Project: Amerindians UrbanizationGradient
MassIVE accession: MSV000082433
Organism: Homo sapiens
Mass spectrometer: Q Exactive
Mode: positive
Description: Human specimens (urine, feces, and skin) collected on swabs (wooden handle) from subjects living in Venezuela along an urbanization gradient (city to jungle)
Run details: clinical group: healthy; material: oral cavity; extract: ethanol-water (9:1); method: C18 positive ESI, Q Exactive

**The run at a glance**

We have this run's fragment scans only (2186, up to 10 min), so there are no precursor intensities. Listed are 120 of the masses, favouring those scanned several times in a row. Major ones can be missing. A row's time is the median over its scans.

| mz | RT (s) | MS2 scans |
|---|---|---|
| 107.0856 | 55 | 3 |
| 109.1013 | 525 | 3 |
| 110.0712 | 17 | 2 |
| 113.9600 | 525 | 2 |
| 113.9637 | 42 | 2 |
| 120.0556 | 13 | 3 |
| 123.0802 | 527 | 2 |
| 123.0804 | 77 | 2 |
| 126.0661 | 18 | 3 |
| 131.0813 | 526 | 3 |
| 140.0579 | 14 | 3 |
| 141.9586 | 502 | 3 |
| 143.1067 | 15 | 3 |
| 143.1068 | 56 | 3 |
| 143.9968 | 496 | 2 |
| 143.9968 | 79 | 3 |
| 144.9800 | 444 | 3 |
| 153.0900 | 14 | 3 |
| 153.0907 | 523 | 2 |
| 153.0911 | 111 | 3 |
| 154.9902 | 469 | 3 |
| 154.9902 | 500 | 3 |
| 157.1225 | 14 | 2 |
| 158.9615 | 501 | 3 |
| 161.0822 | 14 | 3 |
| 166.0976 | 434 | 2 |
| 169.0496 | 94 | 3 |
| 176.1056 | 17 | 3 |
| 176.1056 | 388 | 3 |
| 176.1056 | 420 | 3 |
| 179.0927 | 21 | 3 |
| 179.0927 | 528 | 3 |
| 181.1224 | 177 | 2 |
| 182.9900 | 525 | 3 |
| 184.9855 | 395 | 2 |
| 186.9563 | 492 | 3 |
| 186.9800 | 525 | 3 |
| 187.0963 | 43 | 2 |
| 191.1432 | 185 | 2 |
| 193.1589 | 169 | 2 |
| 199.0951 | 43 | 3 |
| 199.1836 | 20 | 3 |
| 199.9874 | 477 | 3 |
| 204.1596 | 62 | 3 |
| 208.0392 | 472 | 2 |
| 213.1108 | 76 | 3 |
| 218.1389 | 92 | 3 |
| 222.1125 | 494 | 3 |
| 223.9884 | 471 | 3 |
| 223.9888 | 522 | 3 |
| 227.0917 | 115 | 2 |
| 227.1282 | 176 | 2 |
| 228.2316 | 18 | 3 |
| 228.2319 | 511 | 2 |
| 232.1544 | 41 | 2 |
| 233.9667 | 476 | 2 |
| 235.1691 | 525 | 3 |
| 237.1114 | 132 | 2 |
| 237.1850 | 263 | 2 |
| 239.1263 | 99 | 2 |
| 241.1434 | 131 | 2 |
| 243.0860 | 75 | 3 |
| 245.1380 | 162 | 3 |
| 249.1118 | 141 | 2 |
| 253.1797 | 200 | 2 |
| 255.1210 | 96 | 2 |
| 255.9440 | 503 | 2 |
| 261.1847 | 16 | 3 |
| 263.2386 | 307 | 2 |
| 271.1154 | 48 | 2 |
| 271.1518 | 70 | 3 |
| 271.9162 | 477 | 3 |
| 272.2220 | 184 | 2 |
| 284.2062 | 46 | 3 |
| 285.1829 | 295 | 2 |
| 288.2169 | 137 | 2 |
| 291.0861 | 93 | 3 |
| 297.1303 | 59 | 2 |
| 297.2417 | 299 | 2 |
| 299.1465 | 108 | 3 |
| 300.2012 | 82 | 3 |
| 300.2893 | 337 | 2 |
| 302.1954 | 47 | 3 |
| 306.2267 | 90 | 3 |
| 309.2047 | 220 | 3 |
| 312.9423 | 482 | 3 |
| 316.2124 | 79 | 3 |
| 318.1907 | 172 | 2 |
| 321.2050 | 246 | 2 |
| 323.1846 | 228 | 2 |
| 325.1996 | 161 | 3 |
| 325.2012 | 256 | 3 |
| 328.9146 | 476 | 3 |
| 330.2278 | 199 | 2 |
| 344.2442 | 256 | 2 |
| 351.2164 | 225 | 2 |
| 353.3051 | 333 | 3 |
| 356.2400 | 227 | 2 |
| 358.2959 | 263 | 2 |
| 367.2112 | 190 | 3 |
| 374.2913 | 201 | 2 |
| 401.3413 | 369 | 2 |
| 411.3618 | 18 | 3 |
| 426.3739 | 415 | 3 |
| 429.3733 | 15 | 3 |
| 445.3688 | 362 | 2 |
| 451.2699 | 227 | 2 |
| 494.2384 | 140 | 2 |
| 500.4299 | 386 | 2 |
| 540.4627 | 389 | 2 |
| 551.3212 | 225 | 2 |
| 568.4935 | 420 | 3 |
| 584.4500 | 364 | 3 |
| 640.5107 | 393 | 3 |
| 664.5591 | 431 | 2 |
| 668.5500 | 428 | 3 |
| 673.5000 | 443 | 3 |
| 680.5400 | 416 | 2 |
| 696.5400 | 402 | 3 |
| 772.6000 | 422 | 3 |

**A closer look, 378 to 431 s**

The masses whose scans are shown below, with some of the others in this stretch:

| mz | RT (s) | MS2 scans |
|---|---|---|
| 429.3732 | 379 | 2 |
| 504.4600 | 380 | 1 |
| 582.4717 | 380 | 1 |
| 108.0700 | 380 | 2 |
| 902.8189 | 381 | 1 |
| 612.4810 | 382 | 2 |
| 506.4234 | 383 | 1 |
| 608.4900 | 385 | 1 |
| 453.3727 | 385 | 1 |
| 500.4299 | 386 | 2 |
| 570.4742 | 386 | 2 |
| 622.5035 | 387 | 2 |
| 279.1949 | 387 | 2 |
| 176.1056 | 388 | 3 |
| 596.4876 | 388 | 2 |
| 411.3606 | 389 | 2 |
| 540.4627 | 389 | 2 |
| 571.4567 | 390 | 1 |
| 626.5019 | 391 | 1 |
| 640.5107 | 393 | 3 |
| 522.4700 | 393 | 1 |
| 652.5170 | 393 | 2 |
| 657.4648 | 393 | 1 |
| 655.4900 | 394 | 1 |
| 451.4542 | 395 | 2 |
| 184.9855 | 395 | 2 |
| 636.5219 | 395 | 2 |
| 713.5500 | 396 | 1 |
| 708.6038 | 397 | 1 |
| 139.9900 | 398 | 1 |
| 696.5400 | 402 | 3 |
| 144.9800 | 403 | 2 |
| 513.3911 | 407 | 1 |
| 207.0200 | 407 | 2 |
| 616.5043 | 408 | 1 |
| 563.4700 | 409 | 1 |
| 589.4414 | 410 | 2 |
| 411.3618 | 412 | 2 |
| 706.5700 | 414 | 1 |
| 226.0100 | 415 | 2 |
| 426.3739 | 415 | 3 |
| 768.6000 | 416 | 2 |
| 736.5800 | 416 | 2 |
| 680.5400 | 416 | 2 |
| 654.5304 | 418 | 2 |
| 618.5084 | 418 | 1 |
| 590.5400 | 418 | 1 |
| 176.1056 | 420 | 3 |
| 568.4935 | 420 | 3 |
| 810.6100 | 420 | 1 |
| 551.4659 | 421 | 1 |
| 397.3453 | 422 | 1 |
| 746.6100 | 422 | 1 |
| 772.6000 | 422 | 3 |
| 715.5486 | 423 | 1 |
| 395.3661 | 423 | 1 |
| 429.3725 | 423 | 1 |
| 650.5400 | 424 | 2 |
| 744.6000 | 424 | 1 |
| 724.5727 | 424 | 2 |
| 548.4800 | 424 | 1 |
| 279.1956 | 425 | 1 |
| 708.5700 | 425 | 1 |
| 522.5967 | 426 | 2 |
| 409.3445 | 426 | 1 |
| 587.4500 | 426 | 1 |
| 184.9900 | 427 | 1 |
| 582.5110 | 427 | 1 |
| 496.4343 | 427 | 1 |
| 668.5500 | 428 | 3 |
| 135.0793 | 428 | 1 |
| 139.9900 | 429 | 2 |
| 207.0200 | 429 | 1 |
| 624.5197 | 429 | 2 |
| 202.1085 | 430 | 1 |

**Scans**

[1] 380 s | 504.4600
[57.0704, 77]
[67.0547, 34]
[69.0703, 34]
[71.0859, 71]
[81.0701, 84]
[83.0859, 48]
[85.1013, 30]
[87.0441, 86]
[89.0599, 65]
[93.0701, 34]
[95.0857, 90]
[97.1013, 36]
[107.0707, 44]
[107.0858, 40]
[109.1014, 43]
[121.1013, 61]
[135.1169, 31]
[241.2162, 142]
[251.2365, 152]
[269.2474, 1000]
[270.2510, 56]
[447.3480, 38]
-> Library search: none. Candidate ion formulas, none certain: C29H62NO5+ 0.38. By mass alone: 95.0857 C7H11+, 89.0599 C4H9O2+, 87.0441 C4H7O2+, 81.0701 C6H9+, 71.0859 C5H11+, 57.0704 C4H9+.

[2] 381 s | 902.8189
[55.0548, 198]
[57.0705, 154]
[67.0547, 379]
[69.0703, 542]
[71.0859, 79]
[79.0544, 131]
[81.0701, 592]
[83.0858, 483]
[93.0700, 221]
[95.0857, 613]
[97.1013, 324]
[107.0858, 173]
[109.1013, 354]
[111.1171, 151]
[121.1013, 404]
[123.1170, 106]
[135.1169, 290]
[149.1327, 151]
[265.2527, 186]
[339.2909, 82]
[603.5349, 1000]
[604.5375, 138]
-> Level 3: TG 54:3 | C57H104O6 | [M+NH4]+.
Peak assignments:
- 603.5349 C39H71O4+
- 339.2909 C21H39O3+
- 265.2527 C18H33O+
- 149.1327 C11H17+
- 123.1170 C9H15+
- 111.1171 C8H15+
- 109.1013 C8H13+
- 107.0858 C8H11+
- 97.1013 C7H13+
- 95.0857 C7H11+
- 93.0700 C7H9+
- 83.0858 C6H11+
- 81.0701 C6H9+
- 79.0544 C6H7+
- 71.0859 C5H11+
- 69.0703 C5H9+
- 67.0547 C5H7+
- 57.0705 C4H9+
- 55.0548 C4H7+

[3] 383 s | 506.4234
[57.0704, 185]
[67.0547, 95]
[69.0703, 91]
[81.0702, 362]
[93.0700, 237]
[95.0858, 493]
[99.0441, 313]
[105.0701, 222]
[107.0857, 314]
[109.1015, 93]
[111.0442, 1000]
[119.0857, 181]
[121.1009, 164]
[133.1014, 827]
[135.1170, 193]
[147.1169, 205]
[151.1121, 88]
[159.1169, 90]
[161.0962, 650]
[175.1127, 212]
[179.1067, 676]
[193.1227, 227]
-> Best ion formula, uncertain: C31H56NO4+. Confidence 0.77.
Peak assignments:
- 193.1227 C12H17O2+
- 179.1067 C11H15O2+
- 175.1127 C12H15O+
- 161.0962 C11H13O+
- 159.1169 C12H15+
- 151.1121 C10H15O+
- 147.1169 C11H15+
- 119.0857 C9H11+
- 111.0442 C6H7O2+
- 109.1015 C8H13+
- 107.0857 C8H11+
- 105.0701 C8H9+
- 99.0441 C5H7O2+
- 95.0858 C7H11+
- 93.0700 C7H9+
- 81.0702 C6H9+
- 69.0703 C5H9+
- 67.0547 C5H7+
- 57.0704 C4H9+

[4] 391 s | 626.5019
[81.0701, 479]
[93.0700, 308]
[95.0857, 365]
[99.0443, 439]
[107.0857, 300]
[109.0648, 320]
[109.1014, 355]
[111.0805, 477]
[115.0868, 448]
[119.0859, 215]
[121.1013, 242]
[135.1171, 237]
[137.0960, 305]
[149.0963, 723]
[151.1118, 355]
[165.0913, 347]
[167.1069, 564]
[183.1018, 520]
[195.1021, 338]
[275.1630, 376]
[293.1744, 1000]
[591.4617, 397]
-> Best ion formula, uncertain: C36H68NO7+. Confidence 0.67.
Peak assignments:
- 591.4617 C36H63O6+ (loss of H2O + NH3)
- 293.1744 C17H25O4+
- 275.1630 C17H23O3+
- 195.1021 C11H15O3+
- 183.1018 C10H15O3+
- 167.1069 C10H15O2+
- 165.0913 C10H13O2+
- 151.1118 C10H15O+
- 149.0963 C10H13O+
- 137.0960 C9H13O+
- 119.0859 C9H11+
- 111.0805 C7H11O+
- 109.1014 C8H13+
- 109.0648 C7H9O+
- 107.0857 C8H11+
- 99.0443 C5H7O2+
- 95.0857 C7H11+
- 93.0700 C7H9+
- 81.0701 C6H9+

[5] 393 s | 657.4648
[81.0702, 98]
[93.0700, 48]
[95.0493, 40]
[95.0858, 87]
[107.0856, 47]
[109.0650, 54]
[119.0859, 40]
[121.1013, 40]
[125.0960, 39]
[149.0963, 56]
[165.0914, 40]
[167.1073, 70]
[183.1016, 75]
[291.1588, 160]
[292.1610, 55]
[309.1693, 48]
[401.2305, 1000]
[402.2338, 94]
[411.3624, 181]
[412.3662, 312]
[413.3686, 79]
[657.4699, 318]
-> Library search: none. No formula scored well. By mass alone: 149.0963 C10H13O+, 109.0650 C7H9O+, 95.0858 C7H11+, 81.0702 C6H9+.

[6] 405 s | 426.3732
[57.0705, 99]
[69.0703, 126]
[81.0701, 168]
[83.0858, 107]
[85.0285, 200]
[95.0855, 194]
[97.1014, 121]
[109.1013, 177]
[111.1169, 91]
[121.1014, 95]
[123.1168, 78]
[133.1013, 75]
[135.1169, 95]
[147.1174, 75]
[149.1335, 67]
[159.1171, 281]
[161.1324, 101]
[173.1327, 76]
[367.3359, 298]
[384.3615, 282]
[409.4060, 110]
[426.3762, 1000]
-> Best ion formula, uncertain: C29H48NO+. A better scan would help confirm this. Confidence 0.75.
Peak assignments:
- 426.3762 C29H48NO+ (precursor)
- 384.3615 C27H46N+ (loss of C2H2O)
- 367.3359 C27H43+ (loss of C2H5NO)
- 173.1327 C13H17+
- 161.1324 C12H17+
- 159.1171 C12H15+
- 149.1335 C11H17+
- 147.1174 C11H15+
- 123.1168 C9H15+
- 111.1169 C8H15+
- 109.1013 C8H13+
- 97.1014 C7H13+
- 95.0855 C7H11+
- 83.0858 C6H11+
- 81.0701 C6H9+
- 69.0703 C5H9+
- 57.0705 C4H9+

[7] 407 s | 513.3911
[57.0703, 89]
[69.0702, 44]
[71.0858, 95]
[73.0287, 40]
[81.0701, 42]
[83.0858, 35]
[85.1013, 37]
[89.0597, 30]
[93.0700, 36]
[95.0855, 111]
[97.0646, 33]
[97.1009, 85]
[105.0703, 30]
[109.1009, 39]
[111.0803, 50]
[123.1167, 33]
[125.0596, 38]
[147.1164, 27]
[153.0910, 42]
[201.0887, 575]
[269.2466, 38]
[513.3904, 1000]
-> Ion C31H54NaO4+, likely [M+Na]+ of C31H54O4; structure open. This ion alone may not settle the call. Confidence 0.73.
Peak assignments:
- 513.3904 C31H54NaO4+ (precursor)
- 269.2466 C17H33O2+
- 201.0887 C11H14NaO2+
- 153.0910 C9H13O2+
- 147.1164 C11H15+
- 125.0596 C7H9O2+
- 123.1167 C9H15+
- 111.0803 C7H11O+
- 109.1009 C8H13+
- 105.0703 C8H9+
- 97.1009 C7H13+
- 97.0646 C6H9O+
- 95.0855 C7H11+
- 93.0700 C7H9+
- 85.1013 C6H13+
- 83.0858 C6H11+
- 81.0701 C6H9+
- 73.0287 C3H5O2+
- 71.0858 C5H11+
- 69.0702 C5H9+
- 57.0703 C4H9+

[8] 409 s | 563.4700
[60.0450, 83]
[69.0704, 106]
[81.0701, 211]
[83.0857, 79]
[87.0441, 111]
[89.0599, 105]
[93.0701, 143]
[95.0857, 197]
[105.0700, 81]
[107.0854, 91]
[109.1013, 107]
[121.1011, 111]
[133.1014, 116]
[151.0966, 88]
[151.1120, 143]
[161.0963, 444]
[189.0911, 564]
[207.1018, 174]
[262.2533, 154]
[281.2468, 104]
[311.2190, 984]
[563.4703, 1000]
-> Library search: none. No formula scored well. By mass alone: 151.1120 C10H15O+, 109.1013 C8H13+, 107.0854 C8H11+, 105.0700 C8H9+, 95.0857 C7H11+, 93.0701 C7H9+, 89.0599 C4H9O2+, 87.0441 C4H7O2+, 83.0857 C6H11+, 81.0701 C6H9+, 69.0704 C5H9+, 60.0450 C2H6NO+.

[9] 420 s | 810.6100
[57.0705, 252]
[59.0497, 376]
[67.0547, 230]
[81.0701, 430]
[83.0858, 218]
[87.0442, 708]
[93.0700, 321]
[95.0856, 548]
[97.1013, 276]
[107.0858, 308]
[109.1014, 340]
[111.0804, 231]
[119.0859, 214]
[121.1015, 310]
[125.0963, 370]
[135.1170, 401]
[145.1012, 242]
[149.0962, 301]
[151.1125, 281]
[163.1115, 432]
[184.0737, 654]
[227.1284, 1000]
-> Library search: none. No formula scored well. By mass alone: 151.1125 C10H15O+, 145.1012 C11H13+, 119.0859 C9H11+, 109.1014 C8H13+, 107.0858 C8H11+, 97.1013 C7H13+, 95.0856 C7H11+, 93.0700 C7H9+, 87.0442 C4H7O2+, 83.0858 C6H11+, 81.0701 C6H9+, 67.0547 C5H7+, 59.0497 C3H7O+, 57.0705 C4H9+.

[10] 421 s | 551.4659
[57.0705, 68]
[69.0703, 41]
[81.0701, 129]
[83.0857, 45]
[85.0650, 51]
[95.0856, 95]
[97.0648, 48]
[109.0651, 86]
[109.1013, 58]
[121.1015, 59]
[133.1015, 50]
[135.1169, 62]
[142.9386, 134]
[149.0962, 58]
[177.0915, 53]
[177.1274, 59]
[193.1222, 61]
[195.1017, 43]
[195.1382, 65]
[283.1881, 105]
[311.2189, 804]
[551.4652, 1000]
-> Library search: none. No formula scored well. By mass alone: 109.1013 C8H13+, 109.0651 C7H9O+, 95.0856 C7H11+, 85.0650 C5H9O+, 83.0857 C6H11+, 81.0701 C6H9+, 69.0703 C5H9+, 57.0705 C4H9+.

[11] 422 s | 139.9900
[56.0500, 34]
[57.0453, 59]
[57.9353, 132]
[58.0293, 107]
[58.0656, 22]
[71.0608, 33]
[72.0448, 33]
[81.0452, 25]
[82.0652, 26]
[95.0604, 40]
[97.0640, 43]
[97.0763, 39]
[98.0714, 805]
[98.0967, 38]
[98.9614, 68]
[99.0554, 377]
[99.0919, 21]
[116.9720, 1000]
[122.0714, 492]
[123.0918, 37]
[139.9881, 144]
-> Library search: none. No formula scored well.

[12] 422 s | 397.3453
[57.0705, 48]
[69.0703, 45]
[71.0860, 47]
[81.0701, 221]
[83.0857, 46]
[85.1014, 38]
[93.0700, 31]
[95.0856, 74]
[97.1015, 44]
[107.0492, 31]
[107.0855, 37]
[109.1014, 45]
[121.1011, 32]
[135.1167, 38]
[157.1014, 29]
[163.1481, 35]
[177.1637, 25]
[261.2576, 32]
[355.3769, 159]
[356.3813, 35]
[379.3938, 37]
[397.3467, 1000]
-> Ion C28H45O+, likely [M+H]+ of C28H44O; structure open. Confidence 0.75. Class: Steroids and steroid derivatives.
Structure candidates for C28H44O [M+H]+, most likely first:
- campesta-3,5-dien-7-one, CC(C)C(C)CCC(C)C1CCC2C3C(=O)C=C4C=CCCC4(C)C3CCC12C: 0.10
- not listed: 0.90
Peak assignments:
- 397.3467 C28H45O+ (precursor)
- 261.2576 C19H33+
- 177.1637 C13H21+
- 163.1481 C12H19+
- 157.1014 C12H13+
- 109.1014 C8H13+
- 107.0855 C8H11+
- 107.0492 C7H7O+
- 97.1015 C7H13+
- 95.0856 C7H11+
- 93.0700 C7H9+
- 85.1014 C6H13+
- 83.0857 C6H11+
- 81.0701 C6H9+
- 71.0860 C5H11+
- 69.0703 C5H9+
- 57.0705 C4H9+

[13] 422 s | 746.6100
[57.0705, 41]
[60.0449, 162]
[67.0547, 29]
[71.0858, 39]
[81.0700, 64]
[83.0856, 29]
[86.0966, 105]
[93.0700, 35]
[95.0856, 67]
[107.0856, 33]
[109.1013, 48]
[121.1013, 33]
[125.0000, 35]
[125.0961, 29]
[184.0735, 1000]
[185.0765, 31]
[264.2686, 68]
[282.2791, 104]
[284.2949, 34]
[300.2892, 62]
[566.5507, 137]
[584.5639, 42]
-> [M+H]+ of PC O-34:1, C42H84NO7P (rule-based lipid annotation).
Peak assignments:
- 584.5639 C36H74NO4+
- 566.5507 C36H72NO3+
- 300.2892 C18H38NO2+
- 282.2791 C18H36NO+
- 264.2686 C18H34N+
- 184.0735 C5H15NO4P+
- 109.1013 C8H13+
- 95.0856 C7H11+
- 86.0966 C5H12N+
- 81.0700 C6H9+
- 60.0449 C2H6NO+
- 57.0705 C4H9+

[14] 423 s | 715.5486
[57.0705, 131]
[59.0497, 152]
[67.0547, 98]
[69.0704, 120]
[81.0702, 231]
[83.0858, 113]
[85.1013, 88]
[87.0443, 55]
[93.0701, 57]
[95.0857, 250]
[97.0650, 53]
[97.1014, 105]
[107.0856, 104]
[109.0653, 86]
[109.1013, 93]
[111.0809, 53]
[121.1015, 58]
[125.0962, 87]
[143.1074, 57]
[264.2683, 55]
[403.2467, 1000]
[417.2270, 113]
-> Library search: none. Candidate ion formulas, none certain: C44H75O7+ 0.41. By mass alone: 143.1074 C8H15O2+, 111.0809 C7H11O+, 109.1013 C8H13+, 109.0653 C7H9O+, 107.0856 C8H11+, 97.1014 C7H13+, 97.0650 C6H9O+, 95.0857 C7H11+, 93.0701 C7H9+, 87.0443 C4H7O2+, 85.1013 C6H13+, 83.0858 C6H11+, 81.0702 C6H9+, 69.0704 C5H9+, 67.0547 C5H7+, 59.0497 C3H7O+, 57.0705 C4H9+.

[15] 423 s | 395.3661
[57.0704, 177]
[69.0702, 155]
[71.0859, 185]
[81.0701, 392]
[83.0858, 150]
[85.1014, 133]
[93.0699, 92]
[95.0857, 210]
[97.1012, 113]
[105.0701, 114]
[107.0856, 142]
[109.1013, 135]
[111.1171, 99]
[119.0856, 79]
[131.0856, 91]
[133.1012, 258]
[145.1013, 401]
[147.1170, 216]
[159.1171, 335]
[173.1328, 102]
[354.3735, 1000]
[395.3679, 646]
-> Ion C29H47+, likely [M+H-2H2O]+ of C29H50O2; structure open. Confidence 0.76. Class: Steroids and steroid derivatives. A better scan would help confirm this.
Peak assignments:
- 395.3679 C29H47+ (precursor)
- 173.1328 C13H17+
- 159.1171 C12H15+
- 147.1170 C11H15+
- 145.1013 C11H13+
- 131.0856 C10H11+
- 119.0856 C9H11+
- 111.1171 C8H15+
- 109.1013 C8H13+
- 107.0856 C8H11+
- 105.0701 C8H9+
- 97.1012 C7H13+
- 95.0857 C7H11+
- 93.0699 C7H9+
- 85.1014 C6H13+
- 83.0858 C6H11+
- 81.0701 C6H9+
- 71.0859 C5H11+
- 69.0702 C5H9+
- 57.0704 C4H9+

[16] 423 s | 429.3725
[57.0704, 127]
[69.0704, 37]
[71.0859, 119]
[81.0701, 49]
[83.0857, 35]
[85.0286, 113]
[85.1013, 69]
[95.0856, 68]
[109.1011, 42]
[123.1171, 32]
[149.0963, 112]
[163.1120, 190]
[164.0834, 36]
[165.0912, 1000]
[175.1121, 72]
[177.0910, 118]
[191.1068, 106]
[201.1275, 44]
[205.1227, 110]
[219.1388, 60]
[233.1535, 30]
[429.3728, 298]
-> Composition C29H49O2+; not identified further. Confidence 0.99. Class: Prenol lipids.
Structure candidates, most likely first:
- Cc1c(C)c2c(c(C)c1O)C=CC(C)(CCCC(C)CCCC(C)CCCC(C)C)O2 as [M+H]+: 0.12
- Tocopherylquinone, CC1=C(C)C(=O)C(CCC(C)(O)CCCC(C)CCCC(C)CCCC(C)C)=C(C)C1=O as [M+H-H2O]+: 0.09
- Cc1c(C)c2c(c(C)c1O)CCC(C)(CCCC(C)CCCC(C)CCCC(C)(C)O)O2 as [M+H-H2O]+: 0.04
- 13-hydroxy-alpha-tocopherol, Cc1c(C)c2c(c(C)c1O)CCC(C)(CCCC(C)CCCC(C)CCCC(C)CO)O2 as [M+H-H2O]+: 0.03
- not listed: 0.72
Peak assignments:
- 429.3728 C29H49O2+ (precursor)
- 219.1388 C14H19O2+
- 205.1227 C13H17O2+
- 201.1275 C14H17O+
- 191.1068 C12H15O2+
- 177.0910 C11H13O2+
- 175.1121 C12H15O+
- 165.0912 C10H13O2+
- 163.1120 C11H15O+
- 149.0963 C10H13O+
- 109.1011 C8H13+
- 95.0856 C7H11+
- 85.1013 C6H13+
- 85.0286 C4H5O2+
- 81.0701 C6H9+
- 71.0859 C5H11+
- 57.0704 C4H9+

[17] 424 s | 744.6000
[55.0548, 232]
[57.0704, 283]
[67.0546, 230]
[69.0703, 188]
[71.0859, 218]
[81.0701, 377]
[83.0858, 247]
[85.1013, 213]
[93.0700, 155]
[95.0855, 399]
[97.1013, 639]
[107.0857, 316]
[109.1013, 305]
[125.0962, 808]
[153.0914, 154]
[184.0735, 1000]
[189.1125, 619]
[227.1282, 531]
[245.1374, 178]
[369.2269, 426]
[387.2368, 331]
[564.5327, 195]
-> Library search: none. No formula scored well. By mass alone: 109.1013 C8H13+, 107.0857 C8H11+, 97.1013 C7H13+, 95.0855 C7H11+, 93.0700 C7H9+, 85.1013 C6H13+, 83.0858 C6H11+, 81.0701 C6H9+, 71.0859 C5H11+, 69.0703 C5H9+, 67.0546 C5H7+, 57.0704 C4H9+, 55.0548 C4H7+.

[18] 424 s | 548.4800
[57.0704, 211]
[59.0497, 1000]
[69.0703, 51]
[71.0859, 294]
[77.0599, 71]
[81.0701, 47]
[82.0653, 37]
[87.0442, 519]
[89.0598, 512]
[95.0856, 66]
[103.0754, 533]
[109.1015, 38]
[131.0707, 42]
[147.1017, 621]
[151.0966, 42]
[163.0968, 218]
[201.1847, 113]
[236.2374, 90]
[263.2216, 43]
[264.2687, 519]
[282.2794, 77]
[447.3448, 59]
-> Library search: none. Candidate ion formulas, none certain: C31H67NO4P+ 0.10. By mass alone: 95.0856 C7H11+, 89.0598 C4H9O2+, 87.0442 C4H7O2+, 77.0599 C3H9O2+, 71.0859 C5H11+, 69.0703 C5H9+, 59.0497 C3H7O+, 57.0704 C4H9+. Often a marker: 89.0598 (polyethylene glycol unit); isomers are possible.

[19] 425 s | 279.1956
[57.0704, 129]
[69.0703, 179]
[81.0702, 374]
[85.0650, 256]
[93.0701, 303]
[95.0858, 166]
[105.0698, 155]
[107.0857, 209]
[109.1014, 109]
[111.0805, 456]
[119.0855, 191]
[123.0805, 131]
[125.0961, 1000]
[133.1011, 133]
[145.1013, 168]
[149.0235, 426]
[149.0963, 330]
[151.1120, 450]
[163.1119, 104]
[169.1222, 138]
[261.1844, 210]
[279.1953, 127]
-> Composition C17H27O3+; not identified further. Confidence 1.00.
Peak assignments:
- 279.1953 C17H27O3+ (precursor)
- 261.1844 C17H25O2+ (loss of H2O)
- 169.1222 C10H17O2+
- 163.1119 C11H15O+
- 151.1120 C10H15O+
- 149.0963 C10H13O+
- 145.1013 C11H13+
- 119.0855 C9H11+
- 111.0805 C7H11O+
- 109.1014 C8H13+
- 107.0857 C8H11+
- 105.0698 C8H9+
- 95.0858 C7H11+
- 93.0701 C7H9+
- 85.0650 C5H9O+
- 81.0702 C6H9+
- 69.0703 C5H9+
- 57.0704 C4H9+

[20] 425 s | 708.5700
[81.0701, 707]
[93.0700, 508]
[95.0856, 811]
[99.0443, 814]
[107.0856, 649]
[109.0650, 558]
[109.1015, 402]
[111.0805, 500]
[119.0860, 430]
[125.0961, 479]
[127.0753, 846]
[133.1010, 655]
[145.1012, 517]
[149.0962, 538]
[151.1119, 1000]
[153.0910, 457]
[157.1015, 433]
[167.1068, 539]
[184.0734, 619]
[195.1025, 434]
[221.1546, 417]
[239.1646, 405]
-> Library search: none. Candidate ion formulas, none certain: C42H79NO5P+ 0.24. By mass alone: 157.1015 C12H13+, 151.1119 C10H15O+, 145.1012 C11H13+, 119.0860 C9H11+, 109.1015 C8H13+, 109.0650 C7H9O+, 107.0856 C8H11+, 99.0443 C5H7O2+, 95.0856 C7H11+, 93.0700 C7H9+, 81.0701 C6H9+.

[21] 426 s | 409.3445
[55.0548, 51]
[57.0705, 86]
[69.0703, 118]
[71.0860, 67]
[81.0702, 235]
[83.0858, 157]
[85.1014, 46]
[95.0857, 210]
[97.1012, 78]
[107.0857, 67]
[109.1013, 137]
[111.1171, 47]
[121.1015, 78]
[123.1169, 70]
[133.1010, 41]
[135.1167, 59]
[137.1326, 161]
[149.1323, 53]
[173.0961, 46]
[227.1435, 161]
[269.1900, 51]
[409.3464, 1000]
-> Composition C29H45O+; not identified further. Confidence 0.91. Class: Steroids and steroid derivatives. A better scan would help confirm this.
Structure candidates, most likely first:
- CCC(C=CC(C)C1CCC2C3CC(=O)C4=CC=CCC4(C)C3CCC12C)C(C)C as [M+H]+: 0.07
- CCC(C=CC(C)C1CCC2C3C(=O)C=C4C=CCCC4(C)C3CCC12C)C(C)C as [M+H]+: 0.05
- CCC(C=CC(C)C1CCC2C3C=CC4(OO)CC(O)CCC4(C)C3CCC12C)C(C)C as [M+H-2H2O]+: 0.03
- not listed: 0.85
Peak assignments:
- 409.3464 C29H45O+ (precursor)
- 269.1900 C19H25O+
- 227.1435 C16H19O+
- 173.0961 C12H13O+
- 149.1323 C11H17+
- 137.1326 C10H17+
- 123.1169 C9H15+
- 111.1171 C8H15+
- 109.1013 C8H13+
- 107.0857 C8H11+
- 97.1012 C7H13+
- 95.0857 C7H11+
- 85.1014 C6H13+
- 83.0858 C6H11+
- 81.0702 C6H9+
- 71.0860 C5H11+
- 69.0703 C5H9+
- 57.0705 C4H9+
- 55.0548 C4H7+

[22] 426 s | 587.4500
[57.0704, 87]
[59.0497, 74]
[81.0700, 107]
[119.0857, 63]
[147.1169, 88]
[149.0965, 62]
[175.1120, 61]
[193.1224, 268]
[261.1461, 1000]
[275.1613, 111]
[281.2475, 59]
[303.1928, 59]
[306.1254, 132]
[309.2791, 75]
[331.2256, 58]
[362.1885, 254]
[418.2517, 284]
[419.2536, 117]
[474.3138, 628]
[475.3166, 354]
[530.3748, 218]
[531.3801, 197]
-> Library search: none. No formula scored well. By mass alone: 149.0965 C10H13O+, 147.1169 C11H15+, 119.0857 C9H11+, 81.0700 C6H9+, 59.0497 C3H7O+, 57.0704 C4H9+.

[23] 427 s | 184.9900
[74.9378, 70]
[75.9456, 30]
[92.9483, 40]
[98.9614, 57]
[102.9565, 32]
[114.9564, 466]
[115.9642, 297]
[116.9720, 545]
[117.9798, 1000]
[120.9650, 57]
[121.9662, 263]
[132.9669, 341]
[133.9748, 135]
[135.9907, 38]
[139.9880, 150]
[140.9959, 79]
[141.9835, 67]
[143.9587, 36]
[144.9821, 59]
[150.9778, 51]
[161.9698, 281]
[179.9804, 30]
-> Reads as inorganic or metal-containing ion. Confidence 0.80.

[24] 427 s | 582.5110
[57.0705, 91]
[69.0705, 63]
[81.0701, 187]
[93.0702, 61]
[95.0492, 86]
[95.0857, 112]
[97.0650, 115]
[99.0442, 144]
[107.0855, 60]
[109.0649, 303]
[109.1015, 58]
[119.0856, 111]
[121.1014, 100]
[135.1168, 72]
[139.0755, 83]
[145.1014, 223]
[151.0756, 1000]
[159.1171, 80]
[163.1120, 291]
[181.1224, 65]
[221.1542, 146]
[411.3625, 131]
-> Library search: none. Candidate ion formulas, none certain: C35H68NO5+ 0.62. The first would be C35H64O5 as [M+NH4]+. If C35H68NO5+: fragments: 221.1542 C14H21O2+, 181.1224 C11H17O2+, 163.1120 C11H15O+, 159.1171 C12H15+, 151.0756 C9H11O2+, 145.1014 C11H13+, 139.0755 C8H11O2+, 119.0856 C9H11+, 109.1015 C8H13+, 109.0649 C7H9O+, 107.0855 C8H11+, 99.0442 C5H7O2+, 97.0650 C6H9O+, 95.0857 C7H11+, 95.0492 C6H7O+, 93.0702 C7H9+, 81.0701 C6H9+, 69.0705 C5H9+, 57.0705 C4H9+.

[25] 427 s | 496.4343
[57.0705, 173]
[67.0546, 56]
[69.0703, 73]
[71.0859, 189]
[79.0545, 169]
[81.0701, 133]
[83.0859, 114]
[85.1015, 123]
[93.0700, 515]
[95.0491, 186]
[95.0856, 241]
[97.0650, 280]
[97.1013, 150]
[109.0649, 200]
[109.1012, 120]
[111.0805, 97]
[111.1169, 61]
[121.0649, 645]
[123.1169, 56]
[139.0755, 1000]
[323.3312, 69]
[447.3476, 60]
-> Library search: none. Candidate ion formulas, none certain: C30H58NO4+ 0.57. If C30H58NO4+: fragments: 323.3312 C22H43O+, 139.0755 C8H11O2+, 123.1169 C9H15+, 121.0649 C8H9O+, 111.1169 C8H15+, 111.0805 C7H11O+, 109.1012 C8H13+, 109.0649 C7H9O+, 97.1013 C7H13+, 97.0650 C6H9O+, 95.0856 C7H11+, 95.0491 C6H7O+, 93.0700 C7H9+, 85.1015 C6H13+, 83.0859 C6H11+, 81.0701 C6H9+, 79.0545 C6H7+, 71.0859 C5H11+, 69.0703 C5H9+, 67.0546 C5H7+, 57.0705 C4H9+.

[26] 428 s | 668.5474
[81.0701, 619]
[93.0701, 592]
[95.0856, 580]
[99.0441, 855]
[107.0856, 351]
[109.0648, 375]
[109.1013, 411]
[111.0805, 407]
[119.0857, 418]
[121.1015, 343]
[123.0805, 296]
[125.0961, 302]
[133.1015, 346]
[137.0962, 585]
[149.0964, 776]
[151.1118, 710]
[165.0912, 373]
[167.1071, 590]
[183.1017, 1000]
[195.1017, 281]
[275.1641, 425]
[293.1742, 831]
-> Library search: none. Candidate ion formulas, none certain: C39H74NO7+ 0.59. If C39H74NO7+: fragments: 293.1742 C17H25O4+, 275.1641 C17H23O3+, 195.1017 C11H15O3+, 183.1017 C10H15O3+, 167.1071 C10H15O2+, 165.0912 C10H13O2+, 151.1118 C10H15O+, 149.0964 C10H13O+, 137.0962 C9H13O+, 119.0857 C9H11+, 111.0805 C7H11O+, 109.1013 C8H13+, 109.0648 C7H9O+, 107.0856 C8H11+, 99.0441 C5H7O2+, 95.0856 C7H11+, 93.0701 C7H9+, 81.0701 C6H9+.

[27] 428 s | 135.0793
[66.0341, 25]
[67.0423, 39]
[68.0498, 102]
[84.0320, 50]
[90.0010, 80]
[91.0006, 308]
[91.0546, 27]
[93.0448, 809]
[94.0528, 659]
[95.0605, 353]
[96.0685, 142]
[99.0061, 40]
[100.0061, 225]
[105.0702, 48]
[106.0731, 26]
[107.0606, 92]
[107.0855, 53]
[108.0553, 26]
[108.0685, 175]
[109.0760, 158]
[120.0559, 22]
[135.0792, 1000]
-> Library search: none. No formula scored well. Losses from the precursor: HCN to 108.0685. By mass alone: 107.0855 C8H11+, 107.0606 C6H7N2+, 105.0702 C8H9+, 95.0605 C5H7N2+, 93.0448 C5H5N2+, 68.0498 C4H6N+.

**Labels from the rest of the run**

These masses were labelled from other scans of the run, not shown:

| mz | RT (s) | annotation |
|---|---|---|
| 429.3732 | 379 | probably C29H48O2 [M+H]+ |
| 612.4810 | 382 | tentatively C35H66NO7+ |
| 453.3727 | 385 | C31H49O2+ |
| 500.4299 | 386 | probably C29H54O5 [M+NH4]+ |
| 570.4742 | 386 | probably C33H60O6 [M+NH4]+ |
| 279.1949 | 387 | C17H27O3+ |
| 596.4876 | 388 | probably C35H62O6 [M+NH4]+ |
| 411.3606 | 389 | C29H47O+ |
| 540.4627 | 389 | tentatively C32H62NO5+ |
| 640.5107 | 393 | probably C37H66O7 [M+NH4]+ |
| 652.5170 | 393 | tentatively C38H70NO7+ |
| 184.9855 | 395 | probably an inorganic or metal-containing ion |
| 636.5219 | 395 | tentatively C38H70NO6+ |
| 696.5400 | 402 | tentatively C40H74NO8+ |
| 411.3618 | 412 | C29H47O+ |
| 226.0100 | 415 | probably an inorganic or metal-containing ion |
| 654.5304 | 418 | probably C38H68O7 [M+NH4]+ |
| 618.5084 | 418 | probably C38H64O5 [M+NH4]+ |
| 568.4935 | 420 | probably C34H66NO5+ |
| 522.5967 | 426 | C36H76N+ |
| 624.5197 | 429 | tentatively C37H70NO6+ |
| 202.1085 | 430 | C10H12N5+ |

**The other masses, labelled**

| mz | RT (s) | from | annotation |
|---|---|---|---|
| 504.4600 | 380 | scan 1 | unknown |
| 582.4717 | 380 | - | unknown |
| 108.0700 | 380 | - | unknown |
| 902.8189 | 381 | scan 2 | TG 54:3, C57H104O6 [M+NH4]+ |
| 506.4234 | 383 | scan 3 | tentatively C31H56NO4+ |
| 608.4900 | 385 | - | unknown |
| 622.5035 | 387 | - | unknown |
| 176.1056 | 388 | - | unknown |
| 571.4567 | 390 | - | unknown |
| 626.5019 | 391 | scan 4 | tentatively C36H68NO7+ |
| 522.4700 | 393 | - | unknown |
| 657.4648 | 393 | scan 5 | unknown |
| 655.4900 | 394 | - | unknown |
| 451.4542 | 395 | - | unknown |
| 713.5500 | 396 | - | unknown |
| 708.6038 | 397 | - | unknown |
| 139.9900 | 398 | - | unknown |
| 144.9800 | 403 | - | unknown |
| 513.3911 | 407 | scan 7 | probably C31H54O4 [M+Na]+ |
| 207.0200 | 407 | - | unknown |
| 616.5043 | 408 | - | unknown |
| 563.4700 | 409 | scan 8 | unknown |
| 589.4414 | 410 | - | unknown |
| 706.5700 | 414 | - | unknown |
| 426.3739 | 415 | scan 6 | tentatively C29H48NO+ |
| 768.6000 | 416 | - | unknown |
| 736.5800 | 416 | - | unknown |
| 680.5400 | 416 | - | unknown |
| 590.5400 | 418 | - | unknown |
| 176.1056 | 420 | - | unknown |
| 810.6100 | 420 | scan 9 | unknown |
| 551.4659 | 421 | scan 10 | unknown |
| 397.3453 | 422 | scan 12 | probably C28H44O [M+H]+ |
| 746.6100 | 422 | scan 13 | PC O-34:1, C42H84NO7P [M+H]+ |
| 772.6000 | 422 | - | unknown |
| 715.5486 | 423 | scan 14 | unknown |
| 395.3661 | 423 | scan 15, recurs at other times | probably C29H50O2 [M+H-2H2O]+ (perhaps background, or a peak's tail) |
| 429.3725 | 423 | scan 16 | C29H49O2+ |
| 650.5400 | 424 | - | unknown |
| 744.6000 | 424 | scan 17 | unknown |
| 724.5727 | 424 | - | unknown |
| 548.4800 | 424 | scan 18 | unknown |
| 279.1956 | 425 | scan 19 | C17H27O3+ |
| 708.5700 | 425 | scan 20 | unknown |
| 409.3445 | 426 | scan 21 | probably C29H45O+ |
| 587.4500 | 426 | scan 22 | unknown |
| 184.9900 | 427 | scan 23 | probably an inorganic or metal-containing ion |
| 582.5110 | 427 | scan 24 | unknown |
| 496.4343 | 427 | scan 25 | unknown |
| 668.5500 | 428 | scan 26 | unknown |
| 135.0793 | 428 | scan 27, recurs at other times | unknown (perhaps background, or a peak's tail) |
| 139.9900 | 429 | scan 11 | unknown |
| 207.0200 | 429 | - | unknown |